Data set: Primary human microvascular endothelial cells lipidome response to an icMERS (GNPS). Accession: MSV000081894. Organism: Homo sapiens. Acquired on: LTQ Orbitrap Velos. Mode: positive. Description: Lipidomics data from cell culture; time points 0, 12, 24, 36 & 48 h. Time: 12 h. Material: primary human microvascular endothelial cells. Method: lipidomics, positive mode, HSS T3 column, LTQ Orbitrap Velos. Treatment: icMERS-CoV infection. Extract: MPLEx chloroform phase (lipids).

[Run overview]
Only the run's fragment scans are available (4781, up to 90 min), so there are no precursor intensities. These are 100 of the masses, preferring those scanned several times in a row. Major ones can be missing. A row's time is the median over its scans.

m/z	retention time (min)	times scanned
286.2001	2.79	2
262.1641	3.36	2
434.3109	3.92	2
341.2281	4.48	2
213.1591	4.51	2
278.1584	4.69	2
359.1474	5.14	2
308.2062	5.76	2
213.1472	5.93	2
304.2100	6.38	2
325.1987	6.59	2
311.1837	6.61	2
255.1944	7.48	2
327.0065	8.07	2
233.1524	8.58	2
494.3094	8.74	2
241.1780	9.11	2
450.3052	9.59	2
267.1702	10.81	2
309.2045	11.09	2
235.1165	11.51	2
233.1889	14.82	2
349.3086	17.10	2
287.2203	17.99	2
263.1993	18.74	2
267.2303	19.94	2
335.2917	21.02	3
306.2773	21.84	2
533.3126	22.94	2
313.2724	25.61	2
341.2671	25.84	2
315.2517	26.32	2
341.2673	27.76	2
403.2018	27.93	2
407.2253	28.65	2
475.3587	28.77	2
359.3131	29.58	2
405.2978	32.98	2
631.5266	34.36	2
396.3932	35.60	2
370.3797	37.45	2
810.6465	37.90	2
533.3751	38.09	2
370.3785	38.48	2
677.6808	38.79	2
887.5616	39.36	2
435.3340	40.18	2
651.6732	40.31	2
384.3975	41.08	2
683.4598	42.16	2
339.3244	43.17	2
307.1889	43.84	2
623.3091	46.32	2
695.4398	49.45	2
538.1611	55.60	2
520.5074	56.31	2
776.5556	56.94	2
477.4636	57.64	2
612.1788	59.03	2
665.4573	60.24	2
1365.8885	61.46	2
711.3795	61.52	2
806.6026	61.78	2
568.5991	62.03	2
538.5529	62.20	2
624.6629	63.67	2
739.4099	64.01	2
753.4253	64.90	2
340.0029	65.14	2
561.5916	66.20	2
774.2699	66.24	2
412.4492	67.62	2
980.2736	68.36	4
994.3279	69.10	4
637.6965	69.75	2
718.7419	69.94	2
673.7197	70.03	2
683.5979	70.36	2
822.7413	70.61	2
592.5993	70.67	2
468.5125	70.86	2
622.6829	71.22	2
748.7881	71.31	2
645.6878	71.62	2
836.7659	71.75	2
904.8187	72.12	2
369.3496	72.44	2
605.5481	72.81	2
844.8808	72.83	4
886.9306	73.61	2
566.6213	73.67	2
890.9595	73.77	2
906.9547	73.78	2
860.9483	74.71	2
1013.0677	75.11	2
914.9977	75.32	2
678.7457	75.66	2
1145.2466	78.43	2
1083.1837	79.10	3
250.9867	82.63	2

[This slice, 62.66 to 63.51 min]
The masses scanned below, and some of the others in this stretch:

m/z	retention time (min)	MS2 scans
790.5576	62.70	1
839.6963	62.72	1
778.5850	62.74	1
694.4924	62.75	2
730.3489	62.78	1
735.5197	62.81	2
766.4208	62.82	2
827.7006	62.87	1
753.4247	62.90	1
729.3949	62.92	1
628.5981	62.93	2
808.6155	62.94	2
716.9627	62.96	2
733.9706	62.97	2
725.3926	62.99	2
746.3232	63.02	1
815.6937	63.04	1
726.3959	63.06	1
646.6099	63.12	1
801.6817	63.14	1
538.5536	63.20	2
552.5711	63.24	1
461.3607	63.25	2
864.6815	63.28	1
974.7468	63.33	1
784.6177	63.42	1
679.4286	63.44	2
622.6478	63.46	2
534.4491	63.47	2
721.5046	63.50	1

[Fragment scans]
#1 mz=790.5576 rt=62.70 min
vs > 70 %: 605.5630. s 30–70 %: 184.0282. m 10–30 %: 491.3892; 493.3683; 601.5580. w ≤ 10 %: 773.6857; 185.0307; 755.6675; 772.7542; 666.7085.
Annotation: Tentative composition C42H81NO10P+. A better scan would help confirm this. Confidence 0.73.
Annotated peaks:
- 184.0282 = C8H9O3P+•
- 493.3683 = C29H52NO3P+•
- 605.5630 = C36H78O4P+

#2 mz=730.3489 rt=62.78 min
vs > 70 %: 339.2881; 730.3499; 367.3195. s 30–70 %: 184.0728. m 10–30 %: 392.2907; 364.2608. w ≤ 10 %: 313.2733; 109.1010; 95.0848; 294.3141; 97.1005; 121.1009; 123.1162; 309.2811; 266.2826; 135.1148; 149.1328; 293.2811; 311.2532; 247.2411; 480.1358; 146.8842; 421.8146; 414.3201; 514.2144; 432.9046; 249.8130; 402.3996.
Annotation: Small ions: 123.1162 C9H15+, 121.1009 C9H13+, 109.1010 C8H13+, 97.1005 C7H13+, 95.0848 C7H11+. No confident formula. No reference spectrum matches.

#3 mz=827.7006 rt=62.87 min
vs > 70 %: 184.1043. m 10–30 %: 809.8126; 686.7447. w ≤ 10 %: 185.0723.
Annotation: Tentative composition C48H95N2O8+. A better scan would help confirm this. Much of the strong signal is not assigned to this ion.

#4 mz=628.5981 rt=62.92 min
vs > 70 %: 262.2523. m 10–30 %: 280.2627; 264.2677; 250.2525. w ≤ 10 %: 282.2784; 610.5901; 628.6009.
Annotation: Ion formula C42H78NO2+; adduct and structure open. Confidence 1.00.
Annotated peaks:
- 250.2525 = C17H32N+
- 262.2523 = C18H32N+
- 264.2677 = C18H34N+
- 280.2627 = C18H34NO+
- 628.6009 = precursor

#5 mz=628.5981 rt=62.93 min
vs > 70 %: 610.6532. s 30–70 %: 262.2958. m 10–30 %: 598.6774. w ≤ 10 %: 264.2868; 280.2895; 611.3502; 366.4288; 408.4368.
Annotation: Ion formula C42H78NO2+; adduct and structure open. A better scan would help confirm this. Much of the strong signal is not assigned to this ion.

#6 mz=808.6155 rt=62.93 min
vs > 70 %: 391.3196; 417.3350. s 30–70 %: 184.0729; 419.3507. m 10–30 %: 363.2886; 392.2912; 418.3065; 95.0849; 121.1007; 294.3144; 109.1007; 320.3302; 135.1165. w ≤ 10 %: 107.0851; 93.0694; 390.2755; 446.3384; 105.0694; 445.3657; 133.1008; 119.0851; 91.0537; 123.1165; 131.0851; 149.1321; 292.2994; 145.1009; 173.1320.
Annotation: Ion formula C47H87NO7P+; adduct and structure open. Confidence 0.96. Class: Glycerophospholipids.
Annotated peaks:
- 91.0537 = C7H7+
- 93.0694 = C7H9+
- 95.0849 = C7H11+
- 105.0694 = C8H9+
- 107.0851 = C8H11+
- 109.1007 = C8H13+
- 119.0851 = C9H11+
- 121.1007 = C9H13+
- 123.1165 = C9H15+
- 131.0851 = C10H11+
- 133.1008 = C10H13+
- 135.1165 = C10H15+
- 149.1321 = C11H17+
- 184.0729 = C5H15NO4P+
- 294.3144 = C20H40N+
- 320.3302 = C22H42N+
- 363.2886 = C23H39O3+
- 390.2755 = C20H41NO4P+
- 391.3196 = C25H43O3+
- 392.2912 = C20H43NO4P+
- 417.3350 = C27H45O3+
- 418.3065 = C22H45NO4P+
- 419.3507 = C27H47O3+
- 445.3657 = C29H49O3+
- 446.3384 = C24H49NO4P+

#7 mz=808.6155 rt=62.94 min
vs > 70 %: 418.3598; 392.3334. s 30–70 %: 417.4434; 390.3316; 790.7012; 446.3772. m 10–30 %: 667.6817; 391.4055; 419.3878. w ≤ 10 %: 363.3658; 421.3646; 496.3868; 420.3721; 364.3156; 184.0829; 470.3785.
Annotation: Ion formula C47H87NO7P+; adduct and structure open. A better scan would help confirm this.

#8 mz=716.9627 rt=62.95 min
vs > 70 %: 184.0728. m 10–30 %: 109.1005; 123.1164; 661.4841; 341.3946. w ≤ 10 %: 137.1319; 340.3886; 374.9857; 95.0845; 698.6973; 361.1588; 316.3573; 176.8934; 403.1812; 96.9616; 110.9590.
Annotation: Small ions: 137.1319 C10H17+, 123.1164 C9H15+, 109.1005 C8H13+, 95.0845 C7H11+. No confident formula. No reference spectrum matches.

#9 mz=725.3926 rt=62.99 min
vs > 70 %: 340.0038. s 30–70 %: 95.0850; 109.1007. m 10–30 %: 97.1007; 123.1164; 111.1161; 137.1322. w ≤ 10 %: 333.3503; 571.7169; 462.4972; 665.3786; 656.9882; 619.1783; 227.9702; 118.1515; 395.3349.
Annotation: Small ions: 137.1322 C10H17+, 123.1164 C9H15+, 111.1161 C8H15+, 109.1007 C8H13+, 97.1007 C7H13+, 95.0850 C7H11+. No confident formula. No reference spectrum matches.

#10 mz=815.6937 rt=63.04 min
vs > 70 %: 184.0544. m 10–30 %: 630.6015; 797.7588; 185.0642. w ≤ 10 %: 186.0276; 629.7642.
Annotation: Tentative composition C47H96N2O6P+. A better scan would help confirm this. Much of the strong signal is not assigned to this ion.

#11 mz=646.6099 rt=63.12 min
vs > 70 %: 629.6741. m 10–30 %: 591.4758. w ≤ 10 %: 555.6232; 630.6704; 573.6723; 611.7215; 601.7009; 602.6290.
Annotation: Likely inorganic or metal-containing ion. Confidence 0.65.

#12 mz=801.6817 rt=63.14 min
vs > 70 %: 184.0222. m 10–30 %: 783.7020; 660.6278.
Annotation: Tentative composition C46H94N2O6P+. A better scan would help confirm this. Much of the strong signal is not assigned to this ion.

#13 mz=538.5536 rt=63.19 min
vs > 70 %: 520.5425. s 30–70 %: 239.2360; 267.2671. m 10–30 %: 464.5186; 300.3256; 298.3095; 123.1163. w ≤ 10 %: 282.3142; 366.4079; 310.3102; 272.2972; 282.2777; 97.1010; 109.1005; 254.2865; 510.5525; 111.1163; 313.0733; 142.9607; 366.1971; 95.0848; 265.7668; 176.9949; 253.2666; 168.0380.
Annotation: C35H72NO2+; most likely C35H71NO2 as [M+H]+. No structure assigned. Confidence 0.87.
Annotated peaks:
- 97.1010 = C7H13+
- 109.1005 = C8H13+
- 111.1163 = C8H15+
- 123.1163 = C9H15+
- 239.2360 = C16H31O+
- 267.2671 = C18H35O+
- 282.2777 = C18H36NO+
- 282.3142 = C19H40N+
- 298.3095 = C19H40NO+
- 300.3256 = C19H42NO+
- 310.3102 = C20H40NO+
- 366.4079 = C25H52N+
- 464.5186 = C32H66N+
- 520.5425 = C35H70NO+
Chance of each structure for C35H71NO2 [M+H]+:
- 0.14 2-(heptadecylamino)octadec-4-ene-1,3-diol, CCCCCCCCCCCCCC=CC(O)C(CO)NCCCCCCCCCCCCCCCCC
- 0.86 something else

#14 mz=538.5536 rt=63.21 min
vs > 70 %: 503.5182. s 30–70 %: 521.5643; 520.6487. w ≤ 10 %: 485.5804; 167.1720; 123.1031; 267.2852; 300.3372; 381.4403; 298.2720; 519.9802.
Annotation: Tentative composition C35H72NO2+. Confidence 0.79.
Annotated peaks:
- 503.5182 = C35H67O+

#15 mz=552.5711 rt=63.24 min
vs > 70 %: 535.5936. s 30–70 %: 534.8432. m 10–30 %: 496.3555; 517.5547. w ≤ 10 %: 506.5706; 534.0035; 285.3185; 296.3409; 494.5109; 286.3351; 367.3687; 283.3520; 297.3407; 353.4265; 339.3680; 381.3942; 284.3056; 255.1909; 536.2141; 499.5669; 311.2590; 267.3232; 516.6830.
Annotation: Tentative composition C36H74NO2+. A better scan would help confirm this.

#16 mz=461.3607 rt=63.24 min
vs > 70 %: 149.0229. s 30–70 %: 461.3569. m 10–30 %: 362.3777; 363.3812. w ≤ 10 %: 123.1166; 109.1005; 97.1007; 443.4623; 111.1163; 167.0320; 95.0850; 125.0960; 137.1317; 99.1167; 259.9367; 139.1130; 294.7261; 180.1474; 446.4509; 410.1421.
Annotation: C29H49O4+; most likely C29H48O4 as [M+H]+. No structure assigned. Confidence 0.87. Class: Benzene and substituted derivatives.
Annotated peaks:
- 95.0850 = C7H11+
- 97.1007 = C7H13+
- 109.1005 = C8H13+
- 111.1163 = C8H15+
- 123.1166 = C9H15+
- 125.0960 = C8H13O+
- 149.0229 = C8H5O3+
- 461.3569 = precursor
Chance of each structure for C29H48O4 [M+H]+:
- 0.19 1-O-decyl 2-O-undecyl benzene-1,2-dicarboxylate, CCCCCCCCCCCOC(=O)c1ccccc1C(=O)OCCCCCCCCCC
- 0.07 2-henicosoxycarbonylbenzoic acid, CCCCCCCCCCCCCCCCCCCCCOC(=O)c1ccccc1C(=O)O
- 0.03 1-O-decyl 2-O-(9-methyldecyl) benzene-1,2-dicarboxylate, CCCCCCCCCCOC(=O)c1ccccc1C(=O)OCCCCCCCCC(C)C
- 0.71 something else

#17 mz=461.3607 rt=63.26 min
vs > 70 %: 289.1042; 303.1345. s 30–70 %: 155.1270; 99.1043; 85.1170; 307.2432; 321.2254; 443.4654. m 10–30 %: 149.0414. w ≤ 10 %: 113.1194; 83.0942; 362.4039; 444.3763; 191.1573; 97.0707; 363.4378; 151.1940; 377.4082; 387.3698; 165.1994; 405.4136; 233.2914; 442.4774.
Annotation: Ion formula C29H49O4+; adduct and structure open. A better scan would help confirm this. Much of the strong signal is not assigned to this ion.

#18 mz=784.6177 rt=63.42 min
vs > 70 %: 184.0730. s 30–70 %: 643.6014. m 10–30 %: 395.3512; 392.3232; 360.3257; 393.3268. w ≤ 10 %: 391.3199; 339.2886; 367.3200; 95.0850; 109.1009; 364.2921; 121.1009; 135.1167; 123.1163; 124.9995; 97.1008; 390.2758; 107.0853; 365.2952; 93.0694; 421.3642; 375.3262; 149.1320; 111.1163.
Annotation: Ion formula C45H87NO7P+; adduct and structure open. Confidence 0.99. Class: Glycerophospholipids.
Annotated peaks:
- 95.0850 = C7H11+
- 109.1009 = C8H13+
- 184.0730 = C5H15NO4P+
- 339.2886 = C21H39O3+
- 360.3257 = C24H42NO+
- 367.3200 = C23H43O3+
- 391.3199 = C25H43O3+
- 395.3512 = C25H47O3+
- 643.6014 = C43H79O3+

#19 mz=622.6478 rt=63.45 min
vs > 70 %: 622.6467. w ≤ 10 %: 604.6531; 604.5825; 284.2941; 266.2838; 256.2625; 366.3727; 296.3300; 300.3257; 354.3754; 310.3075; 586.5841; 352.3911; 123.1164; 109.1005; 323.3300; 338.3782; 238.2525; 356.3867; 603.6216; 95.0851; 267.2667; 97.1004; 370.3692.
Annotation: Tentative composition C41H84NO2+. A better scan would help confirm this.

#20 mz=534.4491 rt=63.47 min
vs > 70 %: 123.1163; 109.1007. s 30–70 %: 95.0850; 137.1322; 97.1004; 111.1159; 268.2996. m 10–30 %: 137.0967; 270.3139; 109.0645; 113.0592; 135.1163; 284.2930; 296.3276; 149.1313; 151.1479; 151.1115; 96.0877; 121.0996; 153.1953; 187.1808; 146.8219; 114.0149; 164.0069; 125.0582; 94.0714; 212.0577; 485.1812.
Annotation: Ion formula C33H60NO4+; adduct and structure open. Confidence 0.96.
Annotated peaks:
- 95.0850 = C7H11+
- 97.1004 = C7H13+
- 109.0645 = C7H9O+
- 109.1007 = C8H13+
- 111.1159 = C8H15+
- 113.0592 = C6H9O2+
- 123.1163 = C9H15+
- 135.1163 = C10H15+
- 137.1322 = C10H17+
- 149.1313 = C11H17+
- 151.1115 = C10H15O+
- 151.1479 = C11H19+
- 268.2996 = C18H38N+
- 270.3139 = C18H40N+
- 284.2930 = C18H38NO+

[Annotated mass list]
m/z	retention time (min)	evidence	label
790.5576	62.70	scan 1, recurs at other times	tentatively C42H81NO10P+ (perhaps background, or a peak's tail)
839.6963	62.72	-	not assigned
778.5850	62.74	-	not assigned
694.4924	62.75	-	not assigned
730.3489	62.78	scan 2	not assigned
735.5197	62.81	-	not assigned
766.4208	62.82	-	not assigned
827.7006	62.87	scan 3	tentatively C48H95N2O8+ (the spectrum may be mixed)
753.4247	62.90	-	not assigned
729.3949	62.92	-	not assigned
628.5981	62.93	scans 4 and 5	C42H78NO2+
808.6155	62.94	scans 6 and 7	C47H87NO7P+
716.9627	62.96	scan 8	not assigned
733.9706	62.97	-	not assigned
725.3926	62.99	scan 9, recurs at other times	not assigned (perhaps background, or a peak's tail)
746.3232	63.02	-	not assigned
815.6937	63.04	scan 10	tentatively C47H96N2O6P+ (the spectrum may be mixed)
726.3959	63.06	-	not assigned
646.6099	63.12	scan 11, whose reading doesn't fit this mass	not assigned
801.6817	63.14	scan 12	tentatively C46H94N2O6P+ (the spectrum may be mixed)
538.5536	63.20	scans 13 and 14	probably C35H71NO2 [M+H]+
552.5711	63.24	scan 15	tentatively C36H74NO2+
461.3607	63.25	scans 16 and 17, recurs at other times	probably C29H48O4 [M+H]+ (perhaps background, or a peak's tail)
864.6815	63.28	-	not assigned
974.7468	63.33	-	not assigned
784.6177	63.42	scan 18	C45H87NO7P+
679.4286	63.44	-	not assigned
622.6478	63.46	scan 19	tentatively C41H84NO2+
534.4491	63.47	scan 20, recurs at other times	C33H60NO4+ (perhaps background, or a peak's tail)
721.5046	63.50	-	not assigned